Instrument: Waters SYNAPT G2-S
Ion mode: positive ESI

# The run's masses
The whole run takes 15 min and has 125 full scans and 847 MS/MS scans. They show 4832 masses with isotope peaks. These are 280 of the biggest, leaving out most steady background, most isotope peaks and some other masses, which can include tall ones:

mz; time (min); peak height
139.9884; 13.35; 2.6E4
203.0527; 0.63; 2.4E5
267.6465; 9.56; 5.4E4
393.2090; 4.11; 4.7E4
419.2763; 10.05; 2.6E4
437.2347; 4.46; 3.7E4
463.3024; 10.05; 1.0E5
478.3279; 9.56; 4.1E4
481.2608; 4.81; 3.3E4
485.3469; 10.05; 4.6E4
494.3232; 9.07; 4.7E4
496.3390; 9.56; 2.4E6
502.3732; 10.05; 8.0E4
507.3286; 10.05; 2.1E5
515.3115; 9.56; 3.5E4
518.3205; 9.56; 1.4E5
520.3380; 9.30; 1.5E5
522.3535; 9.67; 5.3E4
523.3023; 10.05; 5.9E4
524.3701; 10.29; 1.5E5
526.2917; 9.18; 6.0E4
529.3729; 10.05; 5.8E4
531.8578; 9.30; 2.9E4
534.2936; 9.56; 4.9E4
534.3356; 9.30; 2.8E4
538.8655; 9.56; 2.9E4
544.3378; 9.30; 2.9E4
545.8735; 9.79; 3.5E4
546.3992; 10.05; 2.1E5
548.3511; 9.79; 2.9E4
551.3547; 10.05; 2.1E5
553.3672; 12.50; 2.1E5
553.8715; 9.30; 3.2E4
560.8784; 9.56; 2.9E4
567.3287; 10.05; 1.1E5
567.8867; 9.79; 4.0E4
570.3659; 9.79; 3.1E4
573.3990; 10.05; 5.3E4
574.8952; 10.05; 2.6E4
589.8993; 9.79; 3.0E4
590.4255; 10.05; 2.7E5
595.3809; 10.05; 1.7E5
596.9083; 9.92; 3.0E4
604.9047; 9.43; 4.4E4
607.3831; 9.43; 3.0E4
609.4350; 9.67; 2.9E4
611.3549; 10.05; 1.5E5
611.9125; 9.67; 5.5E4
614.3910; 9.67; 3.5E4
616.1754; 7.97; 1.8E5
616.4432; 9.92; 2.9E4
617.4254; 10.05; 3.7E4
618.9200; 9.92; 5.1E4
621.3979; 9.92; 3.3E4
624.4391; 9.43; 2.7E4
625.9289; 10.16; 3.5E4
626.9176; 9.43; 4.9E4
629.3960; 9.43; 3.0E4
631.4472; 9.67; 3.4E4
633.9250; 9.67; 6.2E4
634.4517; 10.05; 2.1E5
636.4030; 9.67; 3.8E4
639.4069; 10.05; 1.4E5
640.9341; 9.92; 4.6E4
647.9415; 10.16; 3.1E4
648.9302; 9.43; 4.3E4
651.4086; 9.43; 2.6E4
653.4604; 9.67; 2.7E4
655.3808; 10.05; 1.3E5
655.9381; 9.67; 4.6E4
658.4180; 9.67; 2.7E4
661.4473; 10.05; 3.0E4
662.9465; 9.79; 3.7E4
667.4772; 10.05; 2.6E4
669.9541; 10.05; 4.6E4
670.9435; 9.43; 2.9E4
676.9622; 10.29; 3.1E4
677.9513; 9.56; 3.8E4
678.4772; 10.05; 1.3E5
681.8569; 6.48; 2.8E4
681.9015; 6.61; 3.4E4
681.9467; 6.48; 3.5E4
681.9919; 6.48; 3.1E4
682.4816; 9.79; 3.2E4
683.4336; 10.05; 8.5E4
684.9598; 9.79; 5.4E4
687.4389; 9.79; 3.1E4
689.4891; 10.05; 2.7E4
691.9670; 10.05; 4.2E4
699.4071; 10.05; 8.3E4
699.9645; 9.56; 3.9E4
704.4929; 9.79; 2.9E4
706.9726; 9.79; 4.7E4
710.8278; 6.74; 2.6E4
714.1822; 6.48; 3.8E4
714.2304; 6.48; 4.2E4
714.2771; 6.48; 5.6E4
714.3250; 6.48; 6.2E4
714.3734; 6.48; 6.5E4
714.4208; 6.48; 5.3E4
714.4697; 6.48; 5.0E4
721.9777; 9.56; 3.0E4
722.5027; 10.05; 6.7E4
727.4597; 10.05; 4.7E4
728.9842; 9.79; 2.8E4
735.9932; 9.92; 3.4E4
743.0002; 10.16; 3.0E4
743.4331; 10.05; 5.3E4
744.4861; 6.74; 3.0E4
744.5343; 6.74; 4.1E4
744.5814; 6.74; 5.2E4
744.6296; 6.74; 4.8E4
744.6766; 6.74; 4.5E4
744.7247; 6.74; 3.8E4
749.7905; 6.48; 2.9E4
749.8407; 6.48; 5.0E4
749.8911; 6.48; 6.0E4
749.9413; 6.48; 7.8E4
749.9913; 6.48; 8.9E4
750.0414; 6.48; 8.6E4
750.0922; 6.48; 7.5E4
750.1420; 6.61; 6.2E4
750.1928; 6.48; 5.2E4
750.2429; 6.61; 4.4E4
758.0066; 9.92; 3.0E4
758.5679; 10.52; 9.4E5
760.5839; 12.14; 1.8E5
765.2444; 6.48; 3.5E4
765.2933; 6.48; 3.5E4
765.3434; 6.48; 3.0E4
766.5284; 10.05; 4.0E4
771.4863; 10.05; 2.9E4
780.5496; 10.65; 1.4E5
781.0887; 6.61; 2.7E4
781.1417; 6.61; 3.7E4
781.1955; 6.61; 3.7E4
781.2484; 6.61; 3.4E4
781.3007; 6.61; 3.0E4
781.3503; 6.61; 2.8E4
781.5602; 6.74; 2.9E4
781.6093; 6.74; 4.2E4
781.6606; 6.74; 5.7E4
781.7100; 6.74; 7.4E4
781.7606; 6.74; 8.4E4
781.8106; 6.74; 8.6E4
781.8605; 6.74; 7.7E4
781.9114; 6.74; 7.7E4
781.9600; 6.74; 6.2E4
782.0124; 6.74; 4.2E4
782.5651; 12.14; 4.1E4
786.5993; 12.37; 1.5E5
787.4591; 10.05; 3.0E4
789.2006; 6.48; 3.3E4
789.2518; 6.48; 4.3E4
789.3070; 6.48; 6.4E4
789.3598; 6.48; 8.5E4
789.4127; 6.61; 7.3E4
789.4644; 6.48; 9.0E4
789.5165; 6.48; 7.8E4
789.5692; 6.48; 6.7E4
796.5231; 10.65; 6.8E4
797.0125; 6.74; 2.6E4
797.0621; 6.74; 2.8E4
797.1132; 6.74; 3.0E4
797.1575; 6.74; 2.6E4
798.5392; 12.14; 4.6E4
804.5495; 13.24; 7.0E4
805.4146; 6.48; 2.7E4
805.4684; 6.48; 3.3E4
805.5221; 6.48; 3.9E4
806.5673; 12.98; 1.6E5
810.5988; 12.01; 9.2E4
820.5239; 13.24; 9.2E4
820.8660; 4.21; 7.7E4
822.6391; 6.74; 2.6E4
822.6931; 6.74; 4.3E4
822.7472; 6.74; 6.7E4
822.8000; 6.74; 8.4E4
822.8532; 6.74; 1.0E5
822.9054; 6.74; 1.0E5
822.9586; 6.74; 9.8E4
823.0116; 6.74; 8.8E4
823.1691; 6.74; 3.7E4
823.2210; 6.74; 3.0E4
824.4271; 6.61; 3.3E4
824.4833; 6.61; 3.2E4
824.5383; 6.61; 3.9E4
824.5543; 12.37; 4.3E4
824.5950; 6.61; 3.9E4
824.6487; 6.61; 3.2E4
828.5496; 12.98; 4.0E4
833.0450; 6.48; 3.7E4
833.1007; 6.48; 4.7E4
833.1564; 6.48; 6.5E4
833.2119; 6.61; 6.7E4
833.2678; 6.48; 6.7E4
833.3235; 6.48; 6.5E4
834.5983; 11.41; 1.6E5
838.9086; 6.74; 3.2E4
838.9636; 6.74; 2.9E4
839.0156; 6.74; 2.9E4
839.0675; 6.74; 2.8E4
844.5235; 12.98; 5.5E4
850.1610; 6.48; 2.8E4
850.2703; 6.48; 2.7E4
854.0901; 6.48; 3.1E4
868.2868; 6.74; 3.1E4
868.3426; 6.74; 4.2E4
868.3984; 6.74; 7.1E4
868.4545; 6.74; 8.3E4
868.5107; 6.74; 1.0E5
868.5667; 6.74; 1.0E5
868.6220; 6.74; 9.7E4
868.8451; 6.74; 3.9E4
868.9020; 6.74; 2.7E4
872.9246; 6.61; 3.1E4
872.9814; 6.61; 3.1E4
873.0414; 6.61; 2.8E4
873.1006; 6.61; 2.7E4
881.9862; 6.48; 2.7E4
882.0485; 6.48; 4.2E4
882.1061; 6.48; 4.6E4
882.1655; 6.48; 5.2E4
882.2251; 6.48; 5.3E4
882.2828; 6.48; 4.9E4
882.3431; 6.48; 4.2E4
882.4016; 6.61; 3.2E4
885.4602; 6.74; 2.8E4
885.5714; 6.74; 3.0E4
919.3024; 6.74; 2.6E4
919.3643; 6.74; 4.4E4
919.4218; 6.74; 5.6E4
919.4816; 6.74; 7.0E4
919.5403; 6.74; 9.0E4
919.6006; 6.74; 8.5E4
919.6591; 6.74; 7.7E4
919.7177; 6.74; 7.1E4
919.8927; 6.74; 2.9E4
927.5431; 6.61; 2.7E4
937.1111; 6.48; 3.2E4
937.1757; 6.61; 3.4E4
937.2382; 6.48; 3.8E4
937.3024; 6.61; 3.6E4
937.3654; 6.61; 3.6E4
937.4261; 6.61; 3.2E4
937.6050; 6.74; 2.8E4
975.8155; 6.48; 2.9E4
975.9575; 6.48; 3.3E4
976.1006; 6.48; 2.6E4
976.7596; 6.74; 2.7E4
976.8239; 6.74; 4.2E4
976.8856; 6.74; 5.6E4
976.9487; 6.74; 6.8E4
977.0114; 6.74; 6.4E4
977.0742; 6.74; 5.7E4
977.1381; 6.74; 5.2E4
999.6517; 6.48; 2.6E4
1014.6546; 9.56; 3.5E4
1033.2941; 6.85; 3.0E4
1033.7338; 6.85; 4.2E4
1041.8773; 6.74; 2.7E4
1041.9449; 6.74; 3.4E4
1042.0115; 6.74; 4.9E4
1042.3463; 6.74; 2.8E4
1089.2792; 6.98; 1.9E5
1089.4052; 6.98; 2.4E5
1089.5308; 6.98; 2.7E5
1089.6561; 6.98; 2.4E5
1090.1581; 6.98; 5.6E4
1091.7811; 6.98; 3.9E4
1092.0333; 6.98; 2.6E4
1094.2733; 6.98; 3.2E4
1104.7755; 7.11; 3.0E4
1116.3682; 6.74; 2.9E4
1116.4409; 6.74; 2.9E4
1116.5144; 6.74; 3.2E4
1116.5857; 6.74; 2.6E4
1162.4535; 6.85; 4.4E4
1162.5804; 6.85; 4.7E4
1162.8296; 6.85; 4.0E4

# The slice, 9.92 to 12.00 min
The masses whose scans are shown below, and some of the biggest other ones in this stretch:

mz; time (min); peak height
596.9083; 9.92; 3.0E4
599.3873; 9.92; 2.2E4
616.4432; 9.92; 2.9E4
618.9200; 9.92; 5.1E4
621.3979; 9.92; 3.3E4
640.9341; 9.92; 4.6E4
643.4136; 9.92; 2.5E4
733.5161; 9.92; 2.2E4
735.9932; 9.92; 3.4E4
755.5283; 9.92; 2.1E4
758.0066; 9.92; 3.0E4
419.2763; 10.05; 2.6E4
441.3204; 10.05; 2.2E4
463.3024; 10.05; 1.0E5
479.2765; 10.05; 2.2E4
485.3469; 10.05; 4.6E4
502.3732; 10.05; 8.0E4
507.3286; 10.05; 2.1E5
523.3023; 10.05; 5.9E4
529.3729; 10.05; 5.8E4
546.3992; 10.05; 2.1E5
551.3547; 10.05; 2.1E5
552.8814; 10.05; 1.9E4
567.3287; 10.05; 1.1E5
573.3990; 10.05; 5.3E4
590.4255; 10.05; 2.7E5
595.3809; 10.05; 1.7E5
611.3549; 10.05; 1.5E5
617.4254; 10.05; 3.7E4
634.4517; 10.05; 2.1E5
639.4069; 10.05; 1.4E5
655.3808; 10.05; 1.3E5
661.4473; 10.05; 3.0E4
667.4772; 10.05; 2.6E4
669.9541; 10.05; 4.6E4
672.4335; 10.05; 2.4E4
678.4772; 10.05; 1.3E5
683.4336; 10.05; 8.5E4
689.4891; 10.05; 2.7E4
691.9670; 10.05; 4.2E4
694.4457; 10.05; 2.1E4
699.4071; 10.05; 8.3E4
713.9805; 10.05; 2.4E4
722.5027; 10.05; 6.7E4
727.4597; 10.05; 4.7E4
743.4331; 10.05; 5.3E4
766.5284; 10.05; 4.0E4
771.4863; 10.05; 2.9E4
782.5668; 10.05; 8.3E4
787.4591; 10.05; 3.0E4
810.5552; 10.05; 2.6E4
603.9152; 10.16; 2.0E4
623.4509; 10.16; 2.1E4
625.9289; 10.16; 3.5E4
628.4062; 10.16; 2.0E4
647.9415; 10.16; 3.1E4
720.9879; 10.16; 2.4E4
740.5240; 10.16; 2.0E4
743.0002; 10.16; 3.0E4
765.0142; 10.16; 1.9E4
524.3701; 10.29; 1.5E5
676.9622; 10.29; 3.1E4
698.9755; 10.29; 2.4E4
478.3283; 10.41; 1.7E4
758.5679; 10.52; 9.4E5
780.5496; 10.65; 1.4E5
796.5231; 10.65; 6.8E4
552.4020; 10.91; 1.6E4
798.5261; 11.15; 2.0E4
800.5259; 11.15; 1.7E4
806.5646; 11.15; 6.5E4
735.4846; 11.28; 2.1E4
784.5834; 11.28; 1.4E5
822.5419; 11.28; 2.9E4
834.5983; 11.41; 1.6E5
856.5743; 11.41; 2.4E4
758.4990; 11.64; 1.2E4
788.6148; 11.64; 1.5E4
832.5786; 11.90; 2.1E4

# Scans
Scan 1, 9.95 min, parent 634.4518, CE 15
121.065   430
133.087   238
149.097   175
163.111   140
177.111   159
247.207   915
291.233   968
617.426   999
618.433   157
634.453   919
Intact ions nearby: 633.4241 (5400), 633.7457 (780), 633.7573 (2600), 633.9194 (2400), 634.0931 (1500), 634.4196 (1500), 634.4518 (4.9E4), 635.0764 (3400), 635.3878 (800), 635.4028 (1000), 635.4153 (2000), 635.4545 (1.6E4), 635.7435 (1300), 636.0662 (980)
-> Tentatively Nonoxynol-9, CCCCCCCCCc1ccc(OCCOCCOCCOCCOCCOCCOCCOCCOCCO)cc1 (C33H60O10, [M+NH4]+). Confidence 0.63. Likely class: Phenol ethers.
Chance of each structure for C33H60O10 [M+NH4]+: Nonoxynol-9, CCCCCCCCCc1ccc(OCCOCCOCCOCCOCCOCCOCCOCCOCCO)cc1, p=0.63; CCC(C)CC(C)(CC)c1ccc(OCCOCCOCCOCCOCCOCCOCCOCCOCCO)cc1, p=0.06; CCC(C)CCC(CC)c1ccc(OCCOCCOCCOCCOCCOCCOCCOCCOCCO)cc1, p=0.04; CCCCCCCCCc1ccccc1OCCOCCOCCOCCOCCOCCOCCOCCOCCO, p=0.04; CCCCCCC(C)(C)c1ccc(OCCOCCOCCOCCOCCOCCOCCOCCOCCO)cc1, p=0.03; other, p=0.20
Annotated peaks: m/z 121.065 C8H9O+; m/z 133.087 C6H13O3+; m/z 149.097 C10H13O+; m/z 163.111 C11H15O+; m/z 177.111 C8H17O4+; m/z 247.207 C17H27O+; m/z 291.233 C19H31O2+; m/z 617.426 C33H61O10+ (loss of NH3); m/z 634.453 precursor

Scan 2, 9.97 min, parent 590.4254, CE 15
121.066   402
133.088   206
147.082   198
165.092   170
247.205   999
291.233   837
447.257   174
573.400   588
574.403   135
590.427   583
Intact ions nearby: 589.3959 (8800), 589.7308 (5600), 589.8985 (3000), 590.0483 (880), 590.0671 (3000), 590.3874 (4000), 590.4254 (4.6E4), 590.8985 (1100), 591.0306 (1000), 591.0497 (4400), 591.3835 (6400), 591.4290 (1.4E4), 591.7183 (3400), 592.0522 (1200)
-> Composition C31H60NO9+; not identified further. Confidence 1.00. Likely class: Benzene and substituted derivatives.
Annotated peaks: m/z 121.066 C8H9O+; m/z 147.082 C10H11O+; m/z 165.092 C10H13O2+; m/z 247.205 C17H27O+; m/z 291.233 C19H31O2+; m/z 447.257 C22H39O9+ (loss of C9H21N); m/z 573.400 C31H57O9+ (loss of NH3); m/z 590.427 precursor

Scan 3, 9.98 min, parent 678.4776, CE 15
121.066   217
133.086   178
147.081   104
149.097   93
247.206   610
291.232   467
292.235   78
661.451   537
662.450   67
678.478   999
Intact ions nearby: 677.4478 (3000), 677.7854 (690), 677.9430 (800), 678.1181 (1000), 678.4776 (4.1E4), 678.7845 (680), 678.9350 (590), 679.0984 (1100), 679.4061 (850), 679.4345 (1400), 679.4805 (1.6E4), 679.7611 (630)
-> Ion C35H68NO11+, likely [M+NH4]+ of C35H64O11; structure open. Confidence 0.75.
Chance of each structure for C35H64O11 [M+NH4]+: CCCCCCCCCc1ccc(OCCOCCOCCOCCOCCOCCOCCOCCOCCOCCO)cc1, p=0.27; CCCCCCC(C)(C)c1ccc(OCCOCCOCCOCCOCCOCCOCCOCCOCCOCCO)cc1, p=0.16; CC(C)CC(C)CC(C)c1ccc(OCCOCCOCCOCCOCCOCCOCCOCCOCCOCCO)cc1, p=0.04; other, p=0.53
Annotated peaks: m/z 121.066 C8H9O+; m/z 133.086 C6H13O3+; m/z 147.081 C10H11O+; m/z 149.097 C10H13O+; m/z 247.206 C17H27O+; m/z 291.232 C19H31O2+; m/z 661.451 C35H65O11+ (loss of NH3); m/z 662.450 C34H64NO11+ (loss of CH4); m/z 678.478 precursor

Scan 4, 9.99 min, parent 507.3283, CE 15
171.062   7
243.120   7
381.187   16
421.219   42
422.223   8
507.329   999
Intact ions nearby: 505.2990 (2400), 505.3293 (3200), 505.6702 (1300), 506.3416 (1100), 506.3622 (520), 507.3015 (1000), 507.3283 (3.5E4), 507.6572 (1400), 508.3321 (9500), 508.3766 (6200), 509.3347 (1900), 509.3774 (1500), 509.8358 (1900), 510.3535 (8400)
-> Tentative composition C27H48NaO7+. Confidence 0.64.
Annotated peaks: m/z 171.062 C6H12NaO4+; m/z 243.120 C10H20NaO5+; m/z 381.187 C18H30NaO7+ (loss of C9H18); m/z 421.219 C21H34NaO7+ (loss of C6H14); m/z 507.329 precursor

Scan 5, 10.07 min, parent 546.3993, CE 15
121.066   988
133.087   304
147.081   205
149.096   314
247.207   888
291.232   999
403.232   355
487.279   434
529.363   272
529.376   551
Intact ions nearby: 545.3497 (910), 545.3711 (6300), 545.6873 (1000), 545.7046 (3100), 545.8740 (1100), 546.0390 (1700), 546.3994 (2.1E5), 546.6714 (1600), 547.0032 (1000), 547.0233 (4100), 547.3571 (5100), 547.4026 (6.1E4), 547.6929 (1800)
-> Tentative composition C29H56NO8+. Confidence 0.58.
Chance of each structure for C29H52O8 [M+NH4]+: CCCCCCCCCc1ccc(OCCOCCOCCOCCOCCOCCOCCO)cc1, p=0.39; other, p=0.61
Annotated peaks: m/z 121.066 C8H9O+; m/z 147.081 C10H11O+; m/z 149.096 C10H13O+; m/z 247.207 C17H27O+; m/z 291.232 C19H31O2+; m/z 403.232 C20H35O8+ (loss of C9H21N); m/z 529.376 C29H53O8+ (loss of NH3)

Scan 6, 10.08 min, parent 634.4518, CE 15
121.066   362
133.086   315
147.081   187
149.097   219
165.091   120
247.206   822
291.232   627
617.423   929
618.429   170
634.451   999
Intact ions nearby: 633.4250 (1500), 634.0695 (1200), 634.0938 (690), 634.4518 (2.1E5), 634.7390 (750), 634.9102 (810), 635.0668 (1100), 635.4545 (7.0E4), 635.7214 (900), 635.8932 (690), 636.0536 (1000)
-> Tentatively Nonoxynol-9, CCCCCCCCCc1ccc(OCCOCCOCCOCCOCCOCCOCCOCCOCCO)cc1 (C33H60O10, [M+NH4]+). Confidence 0.63. Likely class: Phenol ethers.
Chance of each structure for C33H60O10 [M+NH4]+: Nonoxynol-9, CCCCCCCCCc1ccc(OCCOCCOCCOCCOCCOCCOCCOCCOCCO)cc1, p=0.63; CCC(C)CC(C)(CC)c1ccc(OCCOCCOCCOCCOCCOCCOCCOCCOCCO)cc1, p=0.06; CCC(C)CCC(CC)c1ccc(OCCOCCOCCOCCOCCOCCOCCOCCOCCO)cc1, p=0.04; CCCCCCCCCc1ccccc1OCCOCCOCCOCCOCCOCCOCCOCCOCCO, p=0.04; CCCCCCC(C)(C)c1ccc(OCCOCCOCCOCCOCCOCCOCCOCCOCCO)cc1, p=0.03; other, p=0.20
Annotated peaks: m/z 121.066 C8H9O+; m/z 133.086 C6H13O3+; m/z 147.081 C10H11O+; m/z 149.097 C10H13O+; m/z 165.091 C10H13O2+; m/z 247.206 C17H27O+; m/z 291.232 C19H31O2+; m/z 617.423 C33H61O10+ (loss of NH3); m/z 634.451 precursor

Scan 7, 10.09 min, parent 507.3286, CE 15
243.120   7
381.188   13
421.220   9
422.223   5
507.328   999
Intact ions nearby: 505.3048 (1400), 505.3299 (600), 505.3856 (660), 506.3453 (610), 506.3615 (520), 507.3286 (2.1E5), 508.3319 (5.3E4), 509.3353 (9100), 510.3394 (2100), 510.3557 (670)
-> Tentative composition C27H48NaO7+. Confidence 0.64.
Annotated peaks: m/z 243.120 C10H20NaO5+; m/z 381.188 C18H30NaO7+ (loss of C9H18); m/z 421.220 C21H34NaO7+ (loss of C6H14); m/z 507.328 precursor

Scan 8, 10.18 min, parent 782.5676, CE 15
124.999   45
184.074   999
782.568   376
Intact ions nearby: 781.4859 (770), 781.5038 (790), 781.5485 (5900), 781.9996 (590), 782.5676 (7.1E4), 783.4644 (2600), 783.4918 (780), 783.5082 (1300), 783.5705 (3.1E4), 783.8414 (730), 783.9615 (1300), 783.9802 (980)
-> Ion C44H81NO8P+, likely [M+H]+ of C44H80NO8P; structure open. Confidence 0.89. Likely class: Glycerophospholipids.
Annotated peaks: m/z 124.999 C2H6O4P+; m/z 184.074 C5H15NO4P+; m/z 782.568 precursor

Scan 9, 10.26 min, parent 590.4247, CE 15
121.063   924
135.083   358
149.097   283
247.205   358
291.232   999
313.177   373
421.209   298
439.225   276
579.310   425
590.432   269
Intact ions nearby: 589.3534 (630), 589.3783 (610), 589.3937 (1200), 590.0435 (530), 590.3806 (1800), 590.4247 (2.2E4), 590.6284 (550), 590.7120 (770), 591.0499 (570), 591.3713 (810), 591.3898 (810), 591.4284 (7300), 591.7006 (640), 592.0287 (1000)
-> Tentative composition C31H60NO9+. Some main peaks are unassigned, so the spectrum may be mixed.

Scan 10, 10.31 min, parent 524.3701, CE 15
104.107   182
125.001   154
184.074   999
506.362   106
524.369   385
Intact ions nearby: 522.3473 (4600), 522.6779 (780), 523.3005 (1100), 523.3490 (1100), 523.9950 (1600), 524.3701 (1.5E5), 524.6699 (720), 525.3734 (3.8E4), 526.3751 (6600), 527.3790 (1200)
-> [M+H]+ of LPC 18:0, C26H54NO7P (rule-based lipid annotation).
Annotated peaks: m/z 104.107 C5H14NO+; m/z 125.001 C2H6O4P+; m/z 184.074 C5H15NO4P+; m/z 506.362 C26H53NO6P+ (loss of H2O); m/z 524.369 precursor

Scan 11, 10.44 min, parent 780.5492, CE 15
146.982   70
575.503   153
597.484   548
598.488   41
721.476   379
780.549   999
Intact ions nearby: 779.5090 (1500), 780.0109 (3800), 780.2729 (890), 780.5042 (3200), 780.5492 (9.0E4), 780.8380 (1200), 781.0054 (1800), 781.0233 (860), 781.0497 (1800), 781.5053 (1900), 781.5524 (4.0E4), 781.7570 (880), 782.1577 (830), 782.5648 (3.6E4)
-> Ion C42H80NNaO8P+, likely [M+Na]+ of C42H80NO8P; structure open. Confidence 0.81.
Annotated peaks: m/z 146.982 C2H5NaO4P+; m/z 721.476 C39H71NaO8P+ (loss of C3H9N); m/z 780.549 precursor

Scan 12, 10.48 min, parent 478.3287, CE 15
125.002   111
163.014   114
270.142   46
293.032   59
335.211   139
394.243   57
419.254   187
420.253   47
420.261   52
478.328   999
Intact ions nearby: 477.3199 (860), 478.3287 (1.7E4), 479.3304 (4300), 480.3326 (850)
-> Tentative composition C24H49NO6P+.

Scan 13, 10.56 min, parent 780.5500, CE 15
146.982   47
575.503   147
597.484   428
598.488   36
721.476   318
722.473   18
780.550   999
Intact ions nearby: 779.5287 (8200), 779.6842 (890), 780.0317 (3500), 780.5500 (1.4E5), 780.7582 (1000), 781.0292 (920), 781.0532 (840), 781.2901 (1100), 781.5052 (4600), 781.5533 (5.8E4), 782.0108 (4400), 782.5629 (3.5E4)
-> Ion C42H80NNaO8P+, likely [M+Na]+ of C42H80NO8P; structure open. Confidence 0.81. Likely class: Glycerophospholipids.
Annotated peaks: m/z 146.982 C2H5NaO4P+; m/z 721.476 C39H71NaO8P+ (loss of C3H9N); m/z 722.473 C38H70NNaO8P+ (loss of C4H10); m/z 780.550 precursor

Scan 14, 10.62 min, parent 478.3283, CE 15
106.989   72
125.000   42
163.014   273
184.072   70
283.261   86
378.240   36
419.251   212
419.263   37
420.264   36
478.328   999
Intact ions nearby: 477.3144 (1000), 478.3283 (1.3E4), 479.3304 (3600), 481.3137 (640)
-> A weak lead: LPC O-16:2, C24H48NO6P, [M+H]+. Confidence 0.67.
Annotated peaks: m/z 106.989 C2H4O3P+; m/z 125.000 C2H6O4P+; m/z 163.014 C5H8O4P+; m/z 184.072 C5H15NO4P+; m/z 283.261 C18H35O2+ (loss of C6H14NO4P); m/z 378.240 C18H37NO5P+ (loss of C6H12O); m/z 478.328 precursor

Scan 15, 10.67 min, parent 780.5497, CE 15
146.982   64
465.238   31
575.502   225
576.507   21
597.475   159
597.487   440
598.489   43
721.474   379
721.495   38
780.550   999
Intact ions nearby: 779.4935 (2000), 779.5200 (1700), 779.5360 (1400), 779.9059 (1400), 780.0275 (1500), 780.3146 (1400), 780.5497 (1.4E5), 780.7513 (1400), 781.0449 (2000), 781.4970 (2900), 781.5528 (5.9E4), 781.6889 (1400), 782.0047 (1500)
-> A weak lead: PC 34:2, C42H80NO8P, [M+Na]+. Confidence 0.56.
Annotated peaks: m/z 146.982 C2H5NaO4P+; m/z 465.238 C23H39NaO6P+; m/z 721.474 C39H71NaO8P+ (loss of C3H9N); m/z 780.550 precursor

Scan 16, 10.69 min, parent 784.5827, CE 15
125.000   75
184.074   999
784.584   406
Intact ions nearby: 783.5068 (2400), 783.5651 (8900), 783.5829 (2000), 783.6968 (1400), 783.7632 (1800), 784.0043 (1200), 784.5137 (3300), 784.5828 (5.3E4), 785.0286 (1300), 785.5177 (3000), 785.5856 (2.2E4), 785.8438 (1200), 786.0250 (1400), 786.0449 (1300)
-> Ion C44H83NO8P+, likely [M+H]+ of C44H82NO8P; structure open. Confidence 0.89. Likely class: Glycerophospholipids.
Annotated peaks: m/z 125.000 C2H6O4P+; m/z 184.074 C5H15NO4P+; m/z 784.584 precursor

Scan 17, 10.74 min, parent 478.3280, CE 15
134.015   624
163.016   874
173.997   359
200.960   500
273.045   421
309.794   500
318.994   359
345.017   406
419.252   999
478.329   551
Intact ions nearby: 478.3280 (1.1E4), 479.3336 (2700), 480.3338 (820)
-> Composition C24H49NO6P+; not identified further. This scan alone may not settle the call.

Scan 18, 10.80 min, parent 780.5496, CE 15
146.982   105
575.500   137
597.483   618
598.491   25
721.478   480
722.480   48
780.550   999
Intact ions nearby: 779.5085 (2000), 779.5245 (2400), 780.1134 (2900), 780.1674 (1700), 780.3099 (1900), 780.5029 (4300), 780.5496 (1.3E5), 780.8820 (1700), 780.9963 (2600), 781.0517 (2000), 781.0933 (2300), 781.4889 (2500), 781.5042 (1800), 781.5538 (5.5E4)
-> Ion C42H80NNaO8P+, likely [M+Na]+ of C42H80NO8P; structure open. Confidence 0.80. Likely class: Glycerophospholipids.
Annotated peaks: m/z 146.982 C2H5NaO4P+; m/z 721.478 C39H71NaO8P+ (loss of C3H9N); m/z 780.550 precursor

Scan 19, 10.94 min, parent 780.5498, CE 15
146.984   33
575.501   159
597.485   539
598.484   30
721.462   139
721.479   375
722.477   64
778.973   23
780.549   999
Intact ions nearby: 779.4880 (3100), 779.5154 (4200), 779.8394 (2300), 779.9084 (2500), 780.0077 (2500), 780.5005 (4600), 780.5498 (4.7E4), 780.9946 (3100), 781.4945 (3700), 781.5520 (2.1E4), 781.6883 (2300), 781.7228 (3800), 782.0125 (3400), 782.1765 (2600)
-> Tentative composition C44H79NO8P+. Confidence 0.65. The spectrum may be mixed.
Annotated peaks: m/z 146.984 C4H4O4P+; m/z 575.501 C37H67O4+; m/z 721.479 C41H70O8P+ (loss of C3H9N); m/z 722.477 C40H69NO8P+ (loss of C4H10); m/z 780.549 precursor

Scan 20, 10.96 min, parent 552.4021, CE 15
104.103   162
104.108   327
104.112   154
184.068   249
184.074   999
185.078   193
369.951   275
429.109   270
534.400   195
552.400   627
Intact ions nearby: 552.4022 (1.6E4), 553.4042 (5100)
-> LPC 20:0, C28H58NO7P, [M+H]+; lysophosphatidylcholine by its class-specific fragments. Branching and the place of the chain on the backbone are not determined.
Annotated peaks: m/z 104.108 C5H14NO+; m/z 552.400 precursor

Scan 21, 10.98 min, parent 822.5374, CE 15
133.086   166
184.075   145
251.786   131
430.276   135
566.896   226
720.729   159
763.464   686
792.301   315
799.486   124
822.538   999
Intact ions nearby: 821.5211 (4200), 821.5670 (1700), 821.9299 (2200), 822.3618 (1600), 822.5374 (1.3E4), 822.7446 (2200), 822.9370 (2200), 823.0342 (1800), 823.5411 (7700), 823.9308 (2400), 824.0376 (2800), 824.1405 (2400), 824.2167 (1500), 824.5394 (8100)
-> This mass peaks at the same time as that of scan 16, and together they fit one molecule, C44H82NO8P, as [M+H]+ there and [M+K]+ here. So this ion is probably C44H82KNO8P+.

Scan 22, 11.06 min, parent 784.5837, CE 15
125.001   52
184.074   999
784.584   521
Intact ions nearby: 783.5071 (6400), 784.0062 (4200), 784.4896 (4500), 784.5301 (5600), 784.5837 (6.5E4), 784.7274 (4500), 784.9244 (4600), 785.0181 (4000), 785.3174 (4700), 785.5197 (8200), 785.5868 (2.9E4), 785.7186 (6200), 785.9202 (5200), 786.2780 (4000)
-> Ion C44H83NO8P+, likely [M+H]+ of C44H82NO8P; structure open. Confidence 0.87. The spectrum may be mixed.
Annotated peaks: m/z 125.001 C2H6O4P+; m/z 184.074 C5H15NO4P+; m/z 784.584 precursor

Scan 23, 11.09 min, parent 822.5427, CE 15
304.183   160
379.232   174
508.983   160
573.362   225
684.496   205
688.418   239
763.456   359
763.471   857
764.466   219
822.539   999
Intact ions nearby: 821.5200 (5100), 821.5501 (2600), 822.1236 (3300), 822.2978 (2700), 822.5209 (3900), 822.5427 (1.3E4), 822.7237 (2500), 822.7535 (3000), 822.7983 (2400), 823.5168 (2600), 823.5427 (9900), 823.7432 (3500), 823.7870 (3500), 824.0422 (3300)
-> This mass peaks at the same time as that of scan 16, and the two masses fit one molecule, C44H82NO8P, as [M+H]+ there and [M+K]+ here. So this ion is probably C44H82KNO8P+.

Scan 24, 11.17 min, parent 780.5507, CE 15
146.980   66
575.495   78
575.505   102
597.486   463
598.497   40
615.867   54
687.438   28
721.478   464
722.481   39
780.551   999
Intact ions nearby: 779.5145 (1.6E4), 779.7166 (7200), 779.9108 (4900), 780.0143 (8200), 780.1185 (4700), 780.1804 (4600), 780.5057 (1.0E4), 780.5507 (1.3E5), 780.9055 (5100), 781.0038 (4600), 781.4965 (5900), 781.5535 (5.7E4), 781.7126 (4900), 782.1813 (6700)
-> Ion C42H80NNaO8P+, likely [M+Na]+ of C42H80NO8P; structure open. Confidence 0.88. Likely class: Glycerophospholipids.
Annotated peaks: m/z 721.478 C39H71NaO8P+ (loss of C3H9N); m/z 780.551 precursor

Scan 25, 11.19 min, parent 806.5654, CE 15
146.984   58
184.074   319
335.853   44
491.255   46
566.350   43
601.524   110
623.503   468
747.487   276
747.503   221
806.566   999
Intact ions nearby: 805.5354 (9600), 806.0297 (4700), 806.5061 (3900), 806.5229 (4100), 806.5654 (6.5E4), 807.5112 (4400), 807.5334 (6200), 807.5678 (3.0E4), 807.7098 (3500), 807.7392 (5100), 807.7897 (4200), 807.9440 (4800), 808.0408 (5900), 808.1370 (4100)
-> Probably PC 38:6, C46H80NO8P, as [M+H]+. Confidence 0.74. The spectrum may be mixed.
Annotated peaks: m/z 146.984 C4H4O4P+; m/z 184.074 C5H15NO4P+; m/z 491.255 C27H40O6P+; m/z 601.524 C39H69O4+; m/z 747.503 C43H72O8P+ (loss of C3H9N); m/z 806.566 precursor

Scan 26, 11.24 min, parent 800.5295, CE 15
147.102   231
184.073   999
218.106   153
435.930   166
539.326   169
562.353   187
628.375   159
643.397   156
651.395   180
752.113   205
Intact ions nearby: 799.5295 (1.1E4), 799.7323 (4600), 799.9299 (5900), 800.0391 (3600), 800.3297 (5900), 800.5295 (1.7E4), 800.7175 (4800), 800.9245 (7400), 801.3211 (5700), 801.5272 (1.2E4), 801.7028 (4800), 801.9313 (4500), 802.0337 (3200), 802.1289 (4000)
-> No annotation. The spectrum may be mixed.

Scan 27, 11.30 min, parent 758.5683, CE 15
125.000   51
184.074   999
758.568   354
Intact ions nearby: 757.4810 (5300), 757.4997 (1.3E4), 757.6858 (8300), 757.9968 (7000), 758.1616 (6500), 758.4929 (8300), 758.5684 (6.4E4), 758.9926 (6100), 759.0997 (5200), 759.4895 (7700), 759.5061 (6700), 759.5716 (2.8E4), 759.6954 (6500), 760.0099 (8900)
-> Probably PC 34:2, C42H80NO8P, as [M+H]+. Confidence 0.81. The spectrum may be mixed.
Annotated peaks: m/z 125.000 C2H6O4P+; m/z 184.074 C5H15NO4P+; m/z 758.568 precursor

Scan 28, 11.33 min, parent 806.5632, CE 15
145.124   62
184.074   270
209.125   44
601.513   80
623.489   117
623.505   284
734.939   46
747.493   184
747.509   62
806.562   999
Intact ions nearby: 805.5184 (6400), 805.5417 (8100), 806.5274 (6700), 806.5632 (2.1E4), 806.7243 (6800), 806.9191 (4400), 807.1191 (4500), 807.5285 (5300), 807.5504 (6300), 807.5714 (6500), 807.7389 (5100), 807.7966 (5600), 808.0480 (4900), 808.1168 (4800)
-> A weak lead: PC 38:6, C46H80NO8P, [M+H]+. This scan alone may not settle the call. Confidence 0.65. The spectrum may be mixed.
Annotated peaks: m/z 184.074 C5H15NO4P+; m/z 747.493 C43H72O8P+ (loss of C3H9N); m/z 806.562 precursor

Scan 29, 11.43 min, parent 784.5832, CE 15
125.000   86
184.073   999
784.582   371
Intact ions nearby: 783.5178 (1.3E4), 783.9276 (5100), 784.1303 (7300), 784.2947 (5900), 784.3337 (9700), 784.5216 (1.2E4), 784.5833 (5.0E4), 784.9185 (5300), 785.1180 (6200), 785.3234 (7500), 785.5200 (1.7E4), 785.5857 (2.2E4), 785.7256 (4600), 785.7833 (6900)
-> Ion C44H83NO8P+, likely [M+H]+ of C44H82NO8P; structure open. Confidence 0.89. Likely class: Glycerophospholipids. The spectrum may be mixed.
Annotated peaks: m/z 125.000 C2H6O4P+; m/z 184.073 C5H15NO4P+; m/z 784.582 precursor

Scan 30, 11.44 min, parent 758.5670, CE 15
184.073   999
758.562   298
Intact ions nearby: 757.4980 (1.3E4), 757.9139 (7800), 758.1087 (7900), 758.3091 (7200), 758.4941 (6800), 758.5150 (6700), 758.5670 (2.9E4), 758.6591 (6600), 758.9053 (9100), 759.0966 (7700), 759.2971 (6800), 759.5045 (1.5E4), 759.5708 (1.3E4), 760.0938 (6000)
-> Probably PC 34:2, C42H80NO8P, as [M+H]+. Confidence 0.74. The spectrum may be mixed.
Annotated peaks: m/z 184.073 C5H15NO4P+; m/z 758.562 precursor

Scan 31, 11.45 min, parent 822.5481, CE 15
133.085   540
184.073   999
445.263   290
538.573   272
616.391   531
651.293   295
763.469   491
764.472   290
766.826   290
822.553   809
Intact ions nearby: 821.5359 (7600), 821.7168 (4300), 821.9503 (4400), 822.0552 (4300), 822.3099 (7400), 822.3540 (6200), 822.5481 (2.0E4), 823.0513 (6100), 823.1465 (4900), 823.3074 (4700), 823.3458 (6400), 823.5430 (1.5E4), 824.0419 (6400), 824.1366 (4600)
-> This mass peaks at the same time as that of scan 16, and the two masses fit one molecule, C44H82NO8P, as [M+H]+ there and [M+K]+ here. A weak lead: PC 36:3, C44H82NO8P, [M+K]+. Another ion of the same compound would help confirm this. Confidence 0.59. The spectrum may be mixed.
Annotated peaks: m/z 616.391 C34H60KNO4P+; m/z 763.469 C41H73KO8P+ (loss of C3H9N)

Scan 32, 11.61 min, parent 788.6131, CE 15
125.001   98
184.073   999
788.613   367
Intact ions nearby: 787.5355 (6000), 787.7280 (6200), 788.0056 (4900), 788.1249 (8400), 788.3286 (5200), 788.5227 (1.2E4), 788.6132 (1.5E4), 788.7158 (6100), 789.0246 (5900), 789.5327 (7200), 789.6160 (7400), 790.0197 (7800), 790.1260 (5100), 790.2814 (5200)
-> Ion C44H87NO8P+, likely [M+H]+ of C44H86NO8P; structure open. Confidence 0.74. Likely class: Glycerophospholipids. The spectrum may be mixed.
Annotated peaks: m/z 125.001 C2H6O4P+; m/z 184.073 C5H15NO4P+; m/z 788.613 precursor

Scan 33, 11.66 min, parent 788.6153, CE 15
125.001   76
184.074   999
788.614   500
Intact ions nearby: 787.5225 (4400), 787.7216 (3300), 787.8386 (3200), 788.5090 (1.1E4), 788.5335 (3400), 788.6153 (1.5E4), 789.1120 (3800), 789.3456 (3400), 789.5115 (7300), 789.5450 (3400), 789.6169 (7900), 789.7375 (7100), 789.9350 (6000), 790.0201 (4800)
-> Ion C44H87NO8P+, likely [M+H]+ of C44H86NO8P; structure open. Confidence 0.92. Likely class: Glycerophospholipids.
Annotated peaks: m/z 125.001 C2H6O4P+; m/z 184.074 C5H15NO4P+; m/z 788.614 precursor

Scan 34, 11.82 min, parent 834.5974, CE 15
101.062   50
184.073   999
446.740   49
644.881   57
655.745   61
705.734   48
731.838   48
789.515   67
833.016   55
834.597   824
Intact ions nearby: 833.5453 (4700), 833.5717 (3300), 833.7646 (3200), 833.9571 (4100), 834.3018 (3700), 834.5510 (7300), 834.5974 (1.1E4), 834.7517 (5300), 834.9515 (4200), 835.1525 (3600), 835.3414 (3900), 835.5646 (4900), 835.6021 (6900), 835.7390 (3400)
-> Tentative composition C48H85NO8P+. Confidence 0.58. The spectrum may be mixed.
Annotated peaks: m/z 184.073 C5H15NO4P+; m/z 834.597 precursor

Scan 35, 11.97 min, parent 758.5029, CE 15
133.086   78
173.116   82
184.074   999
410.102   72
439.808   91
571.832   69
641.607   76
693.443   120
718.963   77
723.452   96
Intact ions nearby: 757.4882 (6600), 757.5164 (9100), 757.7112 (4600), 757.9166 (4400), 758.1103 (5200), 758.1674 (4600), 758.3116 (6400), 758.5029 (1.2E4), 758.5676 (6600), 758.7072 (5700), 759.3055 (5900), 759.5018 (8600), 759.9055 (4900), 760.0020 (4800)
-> Tentative formulas, best first: C40H72NO12+, score 0.09. The spectrum may be mixed.

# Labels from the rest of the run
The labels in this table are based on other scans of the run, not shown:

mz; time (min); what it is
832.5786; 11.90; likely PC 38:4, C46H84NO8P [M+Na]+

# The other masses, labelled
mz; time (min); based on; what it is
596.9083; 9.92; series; likely an ethoxylated polymer, one of a series with steps of C2H4O
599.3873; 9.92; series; likely an ethoxylated polymer, one of a series with steps of C2H4O
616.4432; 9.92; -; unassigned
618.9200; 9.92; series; likely an ethoxylated polymer, one of a series with steps of C2H4O
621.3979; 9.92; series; likely an ethoxylated polymer, one of a series with steps of C2H4O
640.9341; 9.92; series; likely an ethoxylated polymer, one of a series with steps of C2H4O
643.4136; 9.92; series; likely an ethoxylated polymer, one of a series with steps of C2H4O
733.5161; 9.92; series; likely an ethoxylated polymer, one of a series with steps of C2H4O
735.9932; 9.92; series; likely an ethoxylated polymer, one of a series with steps of C2H4O
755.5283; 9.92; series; likely an ethoxylated polymer, one of a series with steps of C2H4O
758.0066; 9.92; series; likely an ethoxylated polymer, one of a series with steps of C2H4O
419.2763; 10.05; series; likely an ethoxylated polymer, one of a series with steps of C2H4O
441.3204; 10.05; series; likely an ethoxylated polymer, one of a series with steps of C2H4O
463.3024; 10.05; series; likely an ethoxylated polymer, one of a series with steps of C2H4O
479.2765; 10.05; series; likely an ethoxylated polymer, one of a series with steps of C2H4O
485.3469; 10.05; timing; probably [M+H]+ of the molecule that gives 507.3286 (tentatively C27H48O7), in a PEG-type series, so probably a contaminant
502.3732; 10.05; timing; probably [M+NH4]+ of the molecule that gives 507.3286 (tentatively C27H48O7), in a PEG-type series, so probably a contaminant
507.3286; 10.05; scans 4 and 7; tentatively C27H48NaO7+, which with 485.3469, 502.3732 and 523.3023 fits [M+Na]+ of C27H48O7, in a PEG-type series, so probably a contaminant
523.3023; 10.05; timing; probably [M+K]+ of the molecule that gives 507.3286 (tentatively C27H48O7), in a PEG-type series, so probably a contaminant
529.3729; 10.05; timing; probably [M+H]+ of the molecule that gives 546.3992 (tentatively C29H52O8), in a PEG-type series, so probably a contaminant
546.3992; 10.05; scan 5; tentatively C29H56NO8+, which with 529.3729, 551.3547 and 567.3287 fits [M+NH4]+ of C29H52O8, in a PEG-type series, so probably a contaminant
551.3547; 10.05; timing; probably [M+Na]+ of the molecule that gives 546.3992 (tentatively C29H52O8), in a PEG-type series, so probably a contaminant
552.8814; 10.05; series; likely an ethoxylated polymer, one of a series with steps of C2H4O
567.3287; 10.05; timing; probably [M+K]+ of the molecule that gives 546.3992 (tentatively C29H52O8), in a PEG-type series, so probably a contaminant
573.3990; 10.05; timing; probably [M+H]+ of the molecule that gives 590.4255 (C31H56O9), in a PEG-type series, so probably a contaminant
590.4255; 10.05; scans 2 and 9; C31H60NO9+, which with 573.3990, 595.3809 and 611.3549 fits [M+NH4]+ of C31H56O9, in a PEG-type series, so probably a contaminant
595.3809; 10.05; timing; probably [M+Na]+ of the molecule that gives 590.4255 (C31H56O9), in a PEG-type series, so probably a contaminant
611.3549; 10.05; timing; probably [M+K]+ of the molecule that gives 590.4255 (C31H56O9), in a PEG-type series, so probably a contaminant
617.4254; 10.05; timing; probably [M+H]+ of the molecule that gives 634.4517 (tentatively Nonoxynol-9), usually a lab contaminant
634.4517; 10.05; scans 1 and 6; tentatively Nonoxynol-9, C33H60O10 [M+NH4]+, usually a lab contaminant
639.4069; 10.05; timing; probably [M+Na]+ of the molecule that gives 634.4517 (tentatively Nonoxynol-9), usually a lab contaminant
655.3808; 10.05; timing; probably [M+K]+ of the molecule that gives 634.4517 (tentatively Nonoxynol-9), usually a lab contaminant
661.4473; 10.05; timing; probably [M+H]+ of the molecule that gives 678.4772 (C35H64O11), in a PEG-type series, so probably a contaminant
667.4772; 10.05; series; likely an ethoxylated polymer, one of a series with steps of C2H4O
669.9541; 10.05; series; likely an ethoxylated polymer, one of a series with steps of C2H4O
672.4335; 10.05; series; likely an ethoxylated polymer, one of a series with steps of C2H4O
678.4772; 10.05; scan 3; probably C35H64O11 [M+NH4]+, in a PEG-type series, so probably a contaminant
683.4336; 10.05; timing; probably [M+Na]+ of the molecule that gives 678.4772 (C35H64O11), in a PEG-type series, so probably a contaminant
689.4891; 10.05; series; likely an ethoxylated polymer, one of a series with steps of C2H4O
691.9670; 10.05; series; likely an ethoxylated polymer, one of a series with steps of C2H4O
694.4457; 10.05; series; likely an ethoxylated polymer, one of a series with steps of C2H4O
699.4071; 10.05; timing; probably [M+K]+ of the molecule that gives 678.4772 (C35H64O11), in a PEG-type series, so probably a contaminant
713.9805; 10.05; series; likely an ethoxylated polymer, one of a series with steps of C2H4O
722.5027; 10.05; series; likely an ethoxylated polymer, one of a series with steps of C2H4O
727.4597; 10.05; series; likely an ethoxylated polymer, one of a series with steps of C2H4O
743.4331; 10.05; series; likely an ethoxylated polymer, one of a series with steps of C2H4O
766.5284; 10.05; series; likely an ethoxylated polymer, one of a series with steps of C2H4O
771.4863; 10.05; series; likely an ethoxylated polymer, one of a series with steps of C2H4O
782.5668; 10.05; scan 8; probably C44H80NO8P [M+H]+
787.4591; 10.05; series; likely an ethoxylated polymer, one of a series with steps of C2H4O
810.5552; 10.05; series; likely an ethoxylated polymer, one of a series with steps of C2H4O
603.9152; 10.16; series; likely an ethoxylated polymer, one of a series with steps of C2H4O
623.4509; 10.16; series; likely an ethoxylated polymer, one of a series with steps of C2H4O
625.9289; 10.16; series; likely an ethoxylated polymer, one of a series with steps of C2H4O
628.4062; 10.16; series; likely an ethoxylated polymer, one of a series with steps of C2H4O
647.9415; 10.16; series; likely an ethoxylated polymer, one of a series with steps of C2H4O
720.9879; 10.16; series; likely an ethoxylated polymer, one of a series with steps of C2H4O
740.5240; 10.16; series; likely an ethoxylated polymer, one of a series with steps of C2H4O
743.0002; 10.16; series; likely an ethoxylated polymer, one of a series with steps of C2H4O
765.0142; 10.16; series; likely an ethoxylated polymer, one of a series with steps of C2H4O
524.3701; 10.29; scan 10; LPC 18:0, C26H54NO7P [M+H]+
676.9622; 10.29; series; likely an ethoxylated polymer, one of a series with steps of C2H4O
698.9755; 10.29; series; likely an ethoxylated polymer, one of a series with steps of C2H4O
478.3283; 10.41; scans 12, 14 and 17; tentatively LPC O-16:2, C24H48NO6P [M+H]+
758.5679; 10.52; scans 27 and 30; likely PC 34:2, C42H80NO8P [M+H]+ (the spectrum may be mixed)
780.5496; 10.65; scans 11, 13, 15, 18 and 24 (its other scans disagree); tentatively PC 34:2, C42H80NO8P [M+Na]+
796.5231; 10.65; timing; probably [M+K]+ of the molecule that gives 780.5496 (tentatively PC 34:2)
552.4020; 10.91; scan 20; LPC 20:0, C28H58NO7P [M+H]+
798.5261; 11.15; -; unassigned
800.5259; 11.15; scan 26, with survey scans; probably an isotope peak of 798.5261
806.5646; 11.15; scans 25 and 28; likely PC 38:6, C46H80NO8P [M+H]+ (the spectrum may be mixed)
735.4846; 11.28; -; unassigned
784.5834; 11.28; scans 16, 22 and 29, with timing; probably [M+H]+ of the molecule that gives 822.5419 (tentatively PC 36:3)
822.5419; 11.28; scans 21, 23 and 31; tentatively PC 36:3, C44H82NO8P [M+K]+ (the spectrum may be mixed)
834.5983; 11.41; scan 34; tentatively C48H85NO8P+ (the spectrum may be mixed)
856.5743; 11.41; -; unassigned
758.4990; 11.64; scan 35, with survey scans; probably an isotope peak of 757.5003
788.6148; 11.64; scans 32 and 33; probably C44H86NO8P [M+H]+ (the spectrum may be mixed)

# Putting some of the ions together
- At 10.05 min, 4 masses probably come from one molecule, tentatively Nonoxynol-9 (C33H60O10), usually a lab contaminant: 634.4517 [M+NH4]+, 617.4254 [M+H]+, 639.4069 [M+Na]+ and 655.3808 [M+K]+.
- At 10.05 min, 4 masses probably come from one molecule, C35H64O11, in a PEG-type series, so probably a contaminant: 678.4772 [M+NH4]+, 661.4473 [M+H]+, 683.4336 [M+Na]+ and 699.4071 [M+K]+.
- At 10.05 min, 4 masses probably come from one molecule, C31H56O9, in a PEG-type series, so probably a contaminant: 590.4255 [M+NH4]+, 573.3990 [M+H]+, 595.3809 [M+Na]+ and 611.3549 [M+K]+.
- At 10.05 min, 4 masses probably come from one molecule, C29H52O8, in a PEG-type series, so probably a contaminant: 546.3992 [M+NH4]+, 529.3729 [M+H]+, 551.3547 [M+Na]+ and 567.3287 [M+K]+.
- At 10.05 min, 4 masses probably come from one molecule, C27H48O7, in a PEG-type series, so probably a contaminant: 507.3286 [M+Na]+, 485.3469 [M+H]+, 502.3732 [M+NH4]+ and 523.3023 [M+K]+.
- At 10.65 min, 2 masses probably come from one molecule, tentatively PC 34:2 (C42H80NO8P): 780.5496 [M+Na]+ and 796.5231 [M+K]+.
- At 11.28 min, 2 masses probably come from one molecule, tentatively PC 36:3 (C44H82NO8P): 822.5419 [M+K]+ and 784.5834 [M+H]+.